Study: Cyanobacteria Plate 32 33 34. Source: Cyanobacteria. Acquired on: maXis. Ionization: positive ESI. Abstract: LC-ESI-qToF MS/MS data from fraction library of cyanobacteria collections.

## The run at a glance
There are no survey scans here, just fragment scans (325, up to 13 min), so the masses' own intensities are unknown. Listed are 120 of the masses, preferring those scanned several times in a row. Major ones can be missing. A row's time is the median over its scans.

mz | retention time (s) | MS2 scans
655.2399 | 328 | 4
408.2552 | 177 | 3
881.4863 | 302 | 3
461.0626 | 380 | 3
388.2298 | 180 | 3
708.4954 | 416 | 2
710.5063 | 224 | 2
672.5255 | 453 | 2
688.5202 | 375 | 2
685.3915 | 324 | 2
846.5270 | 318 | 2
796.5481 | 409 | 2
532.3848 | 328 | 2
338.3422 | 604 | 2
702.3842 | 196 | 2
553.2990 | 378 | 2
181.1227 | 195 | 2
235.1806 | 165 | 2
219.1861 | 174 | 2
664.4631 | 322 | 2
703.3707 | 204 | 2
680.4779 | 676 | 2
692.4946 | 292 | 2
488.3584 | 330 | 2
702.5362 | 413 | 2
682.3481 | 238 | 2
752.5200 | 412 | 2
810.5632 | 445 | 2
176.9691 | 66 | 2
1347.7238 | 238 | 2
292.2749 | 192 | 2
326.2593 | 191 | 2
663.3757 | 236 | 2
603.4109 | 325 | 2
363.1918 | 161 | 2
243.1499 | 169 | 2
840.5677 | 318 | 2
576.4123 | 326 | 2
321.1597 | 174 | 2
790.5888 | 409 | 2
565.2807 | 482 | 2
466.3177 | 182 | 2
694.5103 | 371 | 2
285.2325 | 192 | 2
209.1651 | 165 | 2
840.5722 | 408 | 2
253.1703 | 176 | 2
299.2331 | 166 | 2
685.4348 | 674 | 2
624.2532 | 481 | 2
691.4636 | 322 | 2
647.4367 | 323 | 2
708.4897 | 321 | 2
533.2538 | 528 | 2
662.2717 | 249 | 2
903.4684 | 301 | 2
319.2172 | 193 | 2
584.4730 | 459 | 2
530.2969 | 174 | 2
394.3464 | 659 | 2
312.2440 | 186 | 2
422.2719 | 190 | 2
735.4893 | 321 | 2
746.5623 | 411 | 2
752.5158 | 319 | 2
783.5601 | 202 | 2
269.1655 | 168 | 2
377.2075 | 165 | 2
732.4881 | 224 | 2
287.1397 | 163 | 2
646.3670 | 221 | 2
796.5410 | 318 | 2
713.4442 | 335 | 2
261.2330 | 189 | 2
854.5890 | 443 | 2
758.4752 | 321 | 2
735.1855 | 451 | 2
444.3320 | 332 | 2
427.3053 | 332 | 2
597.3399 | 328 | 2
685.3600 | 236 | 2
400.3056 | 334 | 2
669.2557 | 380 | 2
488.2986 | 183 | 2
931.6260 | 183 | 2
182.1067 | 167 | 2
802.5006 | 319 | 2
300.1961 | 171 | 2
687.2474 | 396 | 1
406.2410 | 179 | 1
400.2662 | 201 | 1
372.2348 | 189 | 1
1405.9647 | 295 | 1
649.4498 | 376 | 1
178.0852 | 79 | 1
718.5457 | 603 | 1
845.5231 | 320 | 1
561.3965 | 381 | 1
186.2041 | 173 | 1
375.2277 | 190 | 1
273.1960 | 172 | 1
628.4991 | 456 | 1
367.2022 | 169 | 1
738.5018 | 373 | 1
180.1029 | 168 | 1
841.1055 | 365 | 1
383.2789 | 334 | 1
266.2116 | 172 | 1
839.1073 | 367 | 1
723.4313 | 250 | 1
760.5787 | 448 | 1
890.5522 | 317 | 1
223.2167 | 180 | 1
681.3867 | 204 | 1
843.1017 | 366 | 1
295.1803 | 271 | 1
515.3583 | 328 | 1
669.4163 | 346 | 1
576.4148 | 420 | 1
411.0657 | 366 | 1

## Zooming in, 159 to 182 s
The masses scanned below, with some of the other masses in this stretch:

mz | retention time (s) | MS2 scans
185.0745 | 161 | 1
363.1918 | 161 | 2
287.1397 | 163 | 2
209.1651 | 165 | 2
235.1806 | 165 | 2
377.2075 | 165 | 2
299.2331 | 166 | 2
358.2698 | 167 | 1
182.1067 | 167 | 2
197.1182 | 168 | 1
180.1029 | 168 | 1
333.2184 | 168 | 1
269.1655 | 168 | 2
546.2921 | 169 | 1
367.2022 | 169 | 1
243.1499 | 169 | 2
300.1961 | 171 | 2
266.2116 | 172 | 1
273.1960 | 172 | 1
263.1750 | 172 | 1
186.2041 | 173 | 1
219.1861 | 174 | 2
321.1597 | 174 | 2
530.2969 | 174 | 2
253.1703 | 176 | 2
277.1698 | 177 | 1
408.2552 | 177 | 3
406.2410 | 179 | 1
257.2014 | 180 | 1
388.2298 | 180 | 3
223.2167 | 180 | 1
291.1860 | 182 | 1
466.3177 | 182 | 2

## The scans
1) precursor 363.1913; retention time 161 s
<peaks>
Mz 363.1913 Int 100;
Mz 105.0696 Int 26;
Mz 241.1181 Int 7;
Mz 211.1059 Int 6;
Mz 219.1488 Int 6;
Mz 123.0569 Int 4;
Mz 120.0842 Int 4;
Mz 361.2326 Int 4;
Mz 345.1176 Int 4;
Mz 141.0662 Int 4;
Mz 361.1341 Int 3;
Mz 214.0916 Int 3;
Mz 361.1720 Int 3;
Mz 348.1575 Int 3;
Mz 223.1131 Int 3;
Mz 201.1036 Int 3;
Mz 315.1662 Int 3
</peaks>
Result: Ion formula probably C19H27N2O5+. (p = 0.50).
Peak assignments:
- 363.1913 C19H27N2O5+ precursor
- 241.1181 C11H17N2O4+ (C8H10O lost)
- 223.1131 C16H15O+
- 219.1488 C13H19N2O+ (C6H8O4 lost)
- 141.0662 C6H9N2O2+
- 105.0696 C8H9+

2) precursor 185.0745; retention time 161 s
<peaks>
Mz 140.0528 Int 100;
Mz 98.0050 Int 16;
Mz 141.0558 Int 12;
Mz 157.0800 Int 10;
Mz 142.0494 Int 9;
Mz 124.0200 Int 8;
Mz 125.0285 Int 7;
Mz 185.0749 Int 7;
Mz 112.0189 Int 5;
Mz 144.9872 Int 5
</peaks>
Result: Likely formula C8H12N2OS ([M+H]+, ion C8H13N2OS+). (p = 0.99). Class: Azoles.
Peak assignments:
- 185.0749 C8H13N2OS+ precursor
- 157.0800 C7H13N2S+ (CO lost)
- 140.0528 C7H10NS+ (CH3NO lost)
- 98.0050 C4H4NS+ (C4H9NO lost)

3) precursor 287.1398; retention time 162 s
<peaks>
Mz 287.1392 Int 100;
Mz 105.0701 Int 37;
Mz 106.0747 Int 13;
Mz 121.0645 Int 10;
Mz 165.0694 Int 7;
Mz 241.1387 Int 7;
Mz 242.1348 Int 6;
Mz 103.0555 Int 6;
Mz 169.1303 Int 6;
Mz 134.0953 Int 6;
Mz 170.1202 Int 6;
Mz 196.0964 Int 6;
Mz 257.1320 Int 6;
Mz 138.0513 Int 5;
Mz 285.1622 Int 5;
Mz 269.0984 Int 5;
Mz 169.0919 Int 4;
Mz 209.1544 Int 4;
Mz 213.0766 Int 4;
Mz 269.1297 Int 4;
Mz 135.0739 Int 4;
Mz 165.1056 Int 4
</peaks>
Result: Likely formula C16H18N2O3 ([M+H]+, ion C16H19N2O3+). (p = 0.91).
Peak assignments:
- 287.1392 C16H19N2O3+ precursor
- 269.1297 C16H17N2O2+ (H2O lost)
- 196.0964 C10H14NO3+ (C6H5N lost)
- 165.0694 C13H9+ (C3H10N2O3 lost)
- 134.0953 C9H12N+ (C7H7NO3 lost)
- 121.0645 C8H9O+ (C8H10N2O2 lost)
- 105.0701 C8H9+ (C8H10N2O3 lost)

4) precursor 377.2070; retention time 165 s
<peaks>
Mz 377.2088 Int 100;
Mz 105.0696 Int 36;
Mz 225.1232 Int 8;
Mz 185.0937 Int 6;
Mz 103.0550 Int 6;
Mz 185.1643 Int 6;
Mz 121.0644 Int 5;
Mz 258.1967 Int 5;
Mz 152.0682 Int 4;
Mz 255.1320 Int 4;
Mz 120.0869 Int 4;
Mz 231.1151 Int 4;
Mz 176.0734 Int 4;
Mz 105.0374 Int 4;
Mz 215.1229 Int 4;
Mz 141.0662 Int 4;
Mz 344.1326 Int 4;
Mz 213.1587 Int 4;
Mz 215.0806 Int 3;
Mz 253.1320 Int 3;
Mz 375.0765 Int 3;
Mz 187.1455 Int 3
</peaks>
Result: Low-mass fragments fit 105.0696 C8H9+, 103.0550 C8H7+. Formula candidates: C20H29N2O5+ 0.17. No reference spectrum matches.

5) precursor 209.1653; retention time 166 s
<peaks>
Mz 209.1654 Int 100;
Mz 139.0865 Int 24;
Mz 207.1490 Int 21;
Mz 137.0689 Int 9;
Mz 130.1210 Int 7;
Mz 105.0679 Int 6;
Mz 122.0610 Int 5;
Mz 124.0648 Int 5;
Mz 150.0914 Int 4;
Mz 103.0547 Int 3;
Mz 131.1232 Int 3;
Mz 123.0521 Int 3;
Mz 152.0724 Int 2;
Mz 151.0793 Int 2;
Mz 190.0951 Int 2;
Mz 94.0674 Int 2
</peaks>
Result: Ion formula probably C12H21N2O+. This scan alone may not settle the call.

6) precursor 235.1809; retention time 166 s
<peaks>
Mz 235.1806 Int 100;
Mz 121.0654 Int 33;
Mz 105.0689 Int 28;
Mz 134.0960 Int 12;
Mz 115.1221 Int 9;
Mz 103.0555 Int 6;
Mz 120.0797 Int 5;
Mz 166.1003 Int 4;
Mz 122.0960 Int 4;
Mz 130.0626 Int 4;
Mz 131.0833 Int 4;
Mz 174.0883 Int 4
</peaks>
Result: Likely formula C14H22N2O ([M+H]+, ion C14H23N2O+). (p = 0.83).
Peak assignments:
- 235.1806 C14H23N2O+ precursor
- 134.0960 C9H12N+ (C5H11NO lost)
- 122.0960 C8H12N+ (C6H11NO lost)
- 121.0654 C8H9O+ (C6H14N2 lost)
- 120.0797 C8H10N+ (C6H13NO lost)
- 115.1221 C6H15N2+ (C8H8O lost)
- 105.0689 C8H9+ (C6H14N2O lost)

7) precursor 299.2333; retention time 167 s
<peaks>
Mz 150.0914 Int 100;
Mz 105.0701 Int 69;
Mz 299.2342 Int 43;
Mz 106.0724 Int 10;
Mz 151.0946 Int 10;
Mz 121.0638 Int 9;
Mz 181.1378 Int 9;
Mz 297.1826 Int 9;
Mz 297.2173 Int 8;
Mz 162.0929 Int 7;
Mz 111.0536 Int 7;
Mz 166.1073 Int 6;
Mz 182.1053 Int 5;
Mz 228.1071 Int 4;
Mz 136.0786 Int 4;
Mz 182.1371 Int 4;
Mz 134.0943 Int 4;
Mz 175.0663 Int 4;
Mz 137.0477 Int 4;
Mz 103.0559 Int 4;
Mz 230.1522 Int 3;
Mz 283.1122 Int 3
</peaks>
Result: Low-mass fragments fit 105.0701 C8H9+. Formula candidates: C16H31N2O3+ 0.33. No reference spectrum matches.

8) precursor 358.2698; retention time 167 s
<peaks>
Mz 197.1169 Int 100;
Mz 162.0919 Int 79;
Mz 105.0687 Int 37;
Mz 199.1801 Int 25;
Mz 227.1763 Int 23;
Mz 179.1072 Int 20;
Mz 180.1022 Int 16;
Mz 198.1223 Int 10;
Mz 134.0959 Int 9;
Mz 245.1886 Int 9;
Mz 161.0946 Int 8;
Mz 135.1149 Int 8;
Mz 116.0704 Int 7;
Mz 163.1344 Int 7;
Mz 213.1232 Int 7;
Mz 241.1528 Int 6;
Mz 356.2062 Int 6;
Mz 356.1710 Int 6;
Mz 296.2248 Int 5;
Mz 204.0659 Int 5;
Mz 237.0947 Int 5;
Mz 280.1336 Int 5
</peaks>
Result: Low-mass fragments fit 134.0959 C9H12N+, 116.0704 C5H10NO2+. Formula candidates: C18H36N3O4+ 0.29. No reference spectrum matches.

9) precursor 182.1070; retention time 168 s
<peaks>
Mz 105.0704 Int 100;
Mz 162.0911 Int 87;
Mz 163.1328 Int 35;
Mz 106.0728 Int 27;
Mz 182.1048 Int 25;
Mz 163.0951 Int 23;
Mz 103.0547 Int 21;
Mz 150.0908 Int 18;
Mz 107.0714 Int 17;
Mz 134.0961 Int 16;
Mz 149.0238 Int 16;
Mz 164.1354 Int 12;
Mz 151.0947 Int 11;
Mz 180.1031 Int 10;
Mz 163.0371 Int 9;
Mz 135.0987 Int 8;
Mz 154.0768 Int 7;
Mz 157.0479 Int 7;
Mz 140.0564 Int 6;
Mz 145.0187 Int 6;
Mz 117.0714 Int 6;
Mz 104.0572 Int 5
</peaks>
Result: Low-mass fragments fit 105.0704 C8H9+, 103.0547 C8H7+. No confident formula. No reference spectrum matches.

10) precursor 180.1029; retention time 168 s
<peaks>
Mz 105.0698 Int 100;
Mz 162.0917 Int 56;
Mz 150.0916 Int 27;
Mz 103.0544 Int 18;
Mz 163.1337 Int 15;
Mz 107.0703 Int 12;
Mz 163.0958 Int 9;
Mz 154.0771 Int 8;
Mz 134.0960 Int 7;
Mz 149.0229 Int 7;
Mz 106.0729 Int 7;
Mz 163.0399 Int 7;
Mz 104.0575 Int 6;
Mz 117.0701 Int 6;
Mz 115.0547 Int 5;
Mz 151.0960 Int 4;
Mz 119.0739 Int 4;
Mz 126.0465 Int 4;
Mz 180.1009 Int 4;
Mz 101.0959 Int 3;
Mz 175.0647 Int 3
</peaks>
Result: Likely formula C10H13NO2 ([M+H]+, ion C10H14NO2+). (p = 0.93).
Peak assignments:
- 180.1009 C10H14NO2+ precursor
- 162.0917 C10H12NO+ (H2O lost)
- 150.0916 C9H12NO+ (CH2O lost)
- 134.0960 C9H12N+ (CH2O2 lost)
- 117.0701 C9H9+ (CH5NO2 lost)
- 115.0547 C9H7+
- 105.0698 C8H9+ (C2H5NO2 lost)
- 103.0544 C8H7+ (C2H7NO2 lost)

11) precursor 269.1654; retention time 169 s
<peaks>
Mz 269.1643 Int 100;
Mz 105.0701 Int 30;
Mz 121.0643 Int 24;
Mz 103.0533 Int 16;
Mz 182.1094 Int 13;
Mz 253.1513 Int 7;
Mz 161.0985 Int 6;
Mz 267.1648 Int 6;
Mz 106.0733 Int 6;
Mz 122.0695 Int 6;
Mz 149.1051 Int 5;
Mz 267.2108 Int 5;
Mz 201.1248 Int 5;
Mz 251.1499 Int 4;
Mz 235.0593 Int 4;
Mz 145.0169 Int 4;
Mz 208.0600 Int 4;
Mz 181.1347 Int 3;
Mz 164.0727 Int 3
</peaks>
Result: Likely formula C17H20N2O ([M+H]+, ion C17H21N2O+). (p = 0.96).
Ranked candidates for C17H20N2O [M+H]+:
- 1,3-Diphenethylurea, O=C(NCCc1ccccc1)NCCc1ccccc1 (0.14)
- none of these (0.86)
Peak assignments:
- 269.1643 C17H21N2O+ precursor
- 182.1094 C14H14+•
- 181.1347 C10H17N2O+ (C7H4 lost)
- 121.0643 C8H9O+ (C9H12N2 lost)
- 105.0701 C8H9+ (C9H12N2O lost)
- 103.0533 C8H7+ (C9H14N2O lost)

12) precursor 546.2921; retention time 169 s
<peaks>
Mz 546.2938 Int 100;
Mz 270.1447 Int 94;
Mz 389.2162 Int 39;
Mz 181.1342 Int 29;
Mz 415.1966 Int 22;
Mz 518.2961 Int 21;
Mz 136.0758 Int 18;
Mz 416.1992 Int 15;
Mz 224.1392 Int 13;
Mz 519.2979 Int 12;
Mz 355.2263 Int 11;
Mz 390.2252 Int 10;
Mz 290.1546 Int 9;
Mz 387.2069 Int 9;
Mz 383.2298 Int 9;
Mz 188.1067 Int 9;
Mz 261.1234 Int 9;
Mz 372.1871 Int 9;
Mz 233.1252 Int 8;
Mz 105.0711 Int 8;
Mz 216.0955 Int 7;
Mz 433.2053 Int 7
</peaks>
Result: Ion formula probably C27H40N5O7+. (p = 0.60).
Peak assignments:
- 546.2938 C27H40N5O7+ precursor
- 518.2961 C26H40N5O6+ (CO lost)
- 433.2053 C21H29N4O6+ (C6H11NO lost)
- 416.1992 C25H26N3O3+
- 415.1966 C21H27N4O5+ (C6H13NO2 lost)
- 389.2162 C20H29N4O4+ (C7H11NO3 lost)
- 387.2069 C25H27N2O2+
- 383.2298 C18H31N4O5+ (C9H9NO2 lost)
- 372.1871 C15H26N5O6+ (C12H14O lost)
- 355.2263 C23H31O3+ (C4H9N5O4 lost)
- 290.1546 C20H20NO+
- 270.1447 C12H20N3O4+
- 261.1234 C14H17N2O3+
- 233.1252 C8H17N4O4+
- 224.1392 C11H18N3O2+
- 188.1067 C12H14NO+
- 181.1342 C10H17N2O+
- 136.0758 C8H10NO+

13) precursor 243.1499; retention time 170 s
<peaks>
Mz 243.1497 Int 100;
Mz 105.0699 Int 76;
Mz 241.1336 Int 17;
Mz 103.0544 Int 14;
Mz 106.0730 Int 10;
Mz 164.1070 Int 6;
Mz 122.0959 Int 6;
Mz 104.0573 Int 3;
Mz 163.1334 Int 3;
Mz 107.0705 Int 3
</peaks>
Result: Likely formula C15H18N2O ([M+H]+, ion C15H19N2O+). (p = 0.79).
Peak assignments:
- 243.1497 C15H19N2O+ precursor
- 164.1070 C10H14NO+ (C5H5N lost)
- 122.0959 C8H12N+ (C7H7NO lost)
- 105.0699 C8H9+ (C7H10N2O lost)
- 103.0544 C8H7+ (C7H12N2O lost)

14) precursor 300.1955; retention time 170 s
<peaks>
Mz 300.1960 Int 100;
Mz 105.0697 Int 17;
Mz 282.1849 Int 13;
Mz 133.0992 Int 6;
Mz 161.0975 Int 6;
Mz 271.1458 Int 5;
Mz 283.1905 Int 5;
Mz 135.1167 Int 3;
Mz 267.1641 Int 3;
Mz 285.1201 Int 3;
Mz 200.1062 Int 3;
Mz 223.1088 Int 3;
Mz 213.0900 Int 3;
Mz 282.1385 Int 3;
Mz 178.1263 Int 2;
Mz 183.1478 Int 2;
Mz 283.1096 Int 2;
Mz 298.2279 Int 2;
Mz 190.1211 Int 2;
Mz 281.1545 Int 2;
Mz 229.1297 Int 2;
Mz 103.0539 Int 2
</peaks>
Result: Likely formula C19H25NO2 ([M+H]+, ion C19H26NO2+).

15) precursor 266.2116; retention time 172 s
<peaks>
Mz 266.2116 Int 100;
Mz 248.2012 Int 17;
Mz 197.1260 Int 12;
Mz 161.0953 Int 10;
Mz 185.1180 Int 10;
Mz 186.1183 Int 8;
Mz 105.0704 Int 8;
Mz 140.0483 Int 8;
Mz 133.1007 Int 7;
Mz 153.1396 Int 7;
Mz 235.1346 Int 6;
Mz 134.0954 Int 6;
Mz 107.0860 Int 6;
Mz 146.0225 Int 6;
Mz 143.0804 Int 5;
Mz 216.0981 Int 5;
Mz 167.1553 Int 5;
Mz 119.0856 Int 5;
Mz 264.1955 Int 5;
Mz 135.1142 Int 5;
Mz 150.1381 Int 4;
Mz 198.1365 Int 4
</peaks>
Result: Likely formula C16H27NO2 ([M+H]+, ion C16H28NO2+).

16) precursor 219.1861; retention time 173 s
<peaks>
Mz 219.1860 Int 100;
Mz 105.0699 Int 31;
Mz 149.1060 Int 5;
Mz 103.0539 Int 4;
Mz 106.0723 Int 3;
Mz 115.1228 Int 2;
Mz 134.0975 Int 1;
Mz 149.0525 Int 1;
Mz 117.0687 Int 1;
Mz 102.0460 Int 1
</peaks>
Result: Likely formula C14H22N2 ([M+H]+, ion C14H23N2+). This scan alone may not settle the call. (p = 0.85).
Ranked candidates for C14H22N2 [M+H]+:
- 2-(1,3-dihydroisoindol-2-yl)-N,N-diethylethanamine, CCN(CC)CCN1Cc2ccccc2C1 (0.07)
- 1-ethyl-4-[(4-methylphenyl)methyl]piperazine, CCN1CCN(Cc2ccc(C)cc2)CC1 (0.03)
- none of these (0.90)
Peak assignments:
- 219.1860 C14H23N2+ precursor
- 115.1228 C6H15N2+ (C8H8 lost)
- 105.0699 C8H9+ (C6H14N2 lost)
- 103.0539 C8H7+ (C6H16N2 lost)

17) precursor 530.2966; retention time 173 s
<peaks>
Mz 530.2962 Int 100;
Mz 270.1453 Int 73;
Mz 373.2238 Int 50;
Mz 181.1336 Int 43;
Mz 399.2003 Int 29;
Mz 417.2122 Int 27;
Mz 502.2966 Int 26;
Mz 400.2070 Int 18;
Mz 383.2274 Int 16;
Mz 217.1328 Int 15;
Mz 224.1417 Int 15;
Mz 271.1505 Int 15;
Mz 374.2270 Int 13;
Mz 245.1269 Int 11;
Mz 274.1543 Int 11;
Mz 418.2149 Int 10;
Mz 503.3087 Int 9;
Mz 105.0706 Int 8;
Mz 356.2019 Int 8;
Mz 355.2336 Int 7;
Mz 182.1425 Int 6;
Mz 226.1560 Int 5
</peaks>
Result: Low-mass fragments fit 105.0706 C8H9+. No confident formula. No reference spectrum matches.

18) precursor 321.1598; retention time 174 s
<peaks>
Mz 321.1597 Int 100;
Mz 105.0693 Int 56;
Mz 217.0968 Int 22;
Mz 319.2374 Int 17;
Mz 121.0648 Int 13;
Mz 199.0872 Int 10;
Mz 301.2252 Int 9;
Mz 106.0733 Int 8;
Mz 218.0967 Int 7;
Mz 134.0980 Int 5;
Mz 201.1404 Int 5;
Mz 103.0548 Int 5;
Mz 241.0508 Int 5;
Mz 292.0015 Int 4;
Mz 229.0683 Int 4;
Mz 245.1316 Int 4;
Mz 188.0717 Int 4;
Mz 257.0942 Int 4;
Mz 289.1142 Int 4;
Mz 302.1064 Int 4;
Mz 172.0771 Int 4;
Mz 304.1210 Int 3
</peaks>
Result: Likely formula C20H20N2O2 ([M+H]+, ion C20H21N2O2+). (p = 0.82).
Peak assignments:
- 321.1597 C20H21N2O2+ precursor
- 257.0942 C19H13O+
- 245.1316 C19H17+ (CH4N2O2 lost)
- 218.0967 C16H12N+ (C4H9NO2 lost)
- 217.0968 C12H13N2O2+ (C8H8 lost)
- 199.0872 C12H11N2O+ (C8H10O lost)
- 188.0717 C11H10NO2+ (C9H11N lost)
- 121.0648 C8H9O+
- 105.0693 C8H9+
- 103.0548 C8H7+

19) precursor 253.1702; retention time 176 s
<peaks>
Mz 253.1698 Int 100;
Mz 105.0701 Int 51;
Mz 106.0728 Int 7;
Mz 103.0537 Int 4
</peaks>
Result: Likely formula C17H20N2 ([M+H]+, ion C17H21N2+). (p = 0.75).
Peak assignments:
- 253.1698 C17H21N2+ precursor
- 105.0701 C8H9+ (C9H12N2 lost)
- 103.0537 C8H7+ (C9H14N2 lost)

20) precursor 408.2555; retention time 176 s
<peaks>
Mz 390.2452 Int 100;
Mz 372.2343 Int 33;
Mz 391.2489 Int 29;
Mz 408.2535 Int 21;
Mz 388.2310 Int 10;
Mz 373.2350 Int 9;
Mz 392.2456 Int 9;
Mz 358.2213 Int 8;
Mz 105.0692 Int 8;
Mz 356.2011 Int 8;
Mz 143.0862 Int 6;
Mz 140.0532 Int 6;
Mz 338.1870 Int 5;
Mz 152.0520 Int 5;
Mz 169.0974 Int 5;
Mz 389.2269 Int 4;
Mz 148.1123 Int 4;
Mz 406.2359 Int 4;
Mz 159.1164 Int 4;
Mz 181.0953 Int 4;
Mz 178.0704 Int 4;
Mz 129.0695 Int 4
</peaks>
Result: Ion formula probably C23H38NO3S+. (p = 0.59).
Peak assignments:
- 408.2535 C23H38NO3S+ precursor
- 390.2452 C23H36NO2S+ (H2O lost)
- 372.2343 C23H34NOS+ (2 H2O lost)
- 358.2213 C22H32NOS+
- 152.0520 C8H10NS+
- 148.1123 C10H14N+
- 143.0862 C11H11+
- 140.0532 C7H10NS+
- 105.0692 C8H9+

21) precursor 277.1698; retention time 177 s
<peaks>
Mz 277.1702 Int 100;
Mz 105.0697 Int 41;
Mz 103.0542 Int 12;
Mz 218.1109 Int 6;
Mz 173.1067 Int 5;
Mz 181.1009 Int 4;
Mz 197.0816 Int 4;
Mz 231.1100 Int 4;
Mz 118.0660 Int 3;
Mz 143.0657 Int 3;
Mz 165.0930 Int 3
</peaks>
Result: Ion formula probably C19H21N2+. (p = 0.87).
Peak assignments:
- 277.1702 C19H21N2+ precursor
- 181.1009 C14H13+ (C5H8N2 lost)
- 173.1067 C11H13N2+ (C8H8 lost)
- 118.0660 C8H8N+ (C11H13N lost)
- 105.0697 C8H9+ (C11H12N2 lost)
- 103.0542 C8H7+ (C11H14N2 lost)

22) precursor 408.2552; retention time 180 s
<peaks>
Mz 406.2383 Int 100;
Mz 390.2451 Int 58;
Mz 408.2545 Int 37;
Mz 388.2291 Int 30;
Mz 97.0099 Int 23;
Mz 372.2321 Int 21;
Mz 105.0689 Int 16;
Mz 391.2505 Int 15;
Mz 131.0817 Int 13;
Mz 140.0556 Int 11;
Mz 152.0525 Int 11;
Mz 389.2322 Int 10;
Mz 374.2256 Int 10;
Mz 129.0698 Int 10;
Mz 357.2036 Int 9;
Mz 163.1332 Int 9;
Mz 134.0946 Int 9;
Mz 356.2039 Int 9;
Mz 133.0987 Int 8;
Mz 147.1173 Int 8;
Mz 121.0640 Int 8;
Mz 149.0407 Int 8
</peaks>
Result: Ion formula probably C26H34NO3+.

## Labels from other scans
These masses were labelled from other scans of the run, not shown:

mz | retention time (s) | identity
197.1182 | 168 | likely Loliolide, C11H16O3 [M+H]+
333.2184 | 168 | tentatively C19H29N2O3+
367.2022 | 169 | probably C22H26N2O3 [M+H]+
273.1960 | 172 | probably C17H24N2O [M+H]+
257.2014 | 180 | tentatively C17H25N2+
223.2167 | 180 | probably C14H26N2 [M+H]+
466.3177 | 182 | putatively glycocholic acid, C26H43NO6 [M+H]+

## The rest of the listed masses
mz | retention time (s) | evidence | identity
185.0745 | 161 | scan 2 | probably C8H12N2OS [M+H]+
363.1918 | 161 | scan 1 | tentatively C19H27N2O5+
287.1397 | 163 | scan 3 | probably C16H18N2O3 [M+H]+
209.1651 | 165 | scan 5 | tentatively C12H21N2O+
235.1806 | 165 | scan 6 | probably C14H22N2O [M+H]+
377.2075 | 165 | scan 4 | unassigned
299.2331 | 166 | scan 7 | unassigned
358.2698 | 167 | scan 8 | unassigned
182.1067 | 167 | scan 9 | unassigned
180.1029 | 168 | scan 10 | probably C10H13NO2 [M+H]+
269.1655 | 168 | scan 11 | probably C17H20N2O [M+H]+
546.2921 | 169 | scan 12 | tentatively C27H40N5O7+
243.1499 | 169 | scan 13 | probably C15H18N2O [M+H]+
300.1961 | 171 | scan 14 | probably C19H25NO2 [M+H]+
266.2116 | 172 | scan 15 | probably C16H27NO2 [M+H]+
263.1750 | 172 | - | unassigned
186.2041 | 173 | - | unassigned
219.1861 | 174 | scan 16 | probably C14H22N2 [M+H]+
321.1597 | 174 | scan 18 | probably C20H20N2O2 [M+H]+
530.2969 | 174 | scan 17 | unassigned
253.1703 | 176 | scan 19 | probably C17H20N2 [M+H]+
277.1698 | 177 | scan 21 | tentatively C19H21N2+
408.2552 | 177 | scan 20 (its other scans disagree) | tentatively C23H38NO3S+
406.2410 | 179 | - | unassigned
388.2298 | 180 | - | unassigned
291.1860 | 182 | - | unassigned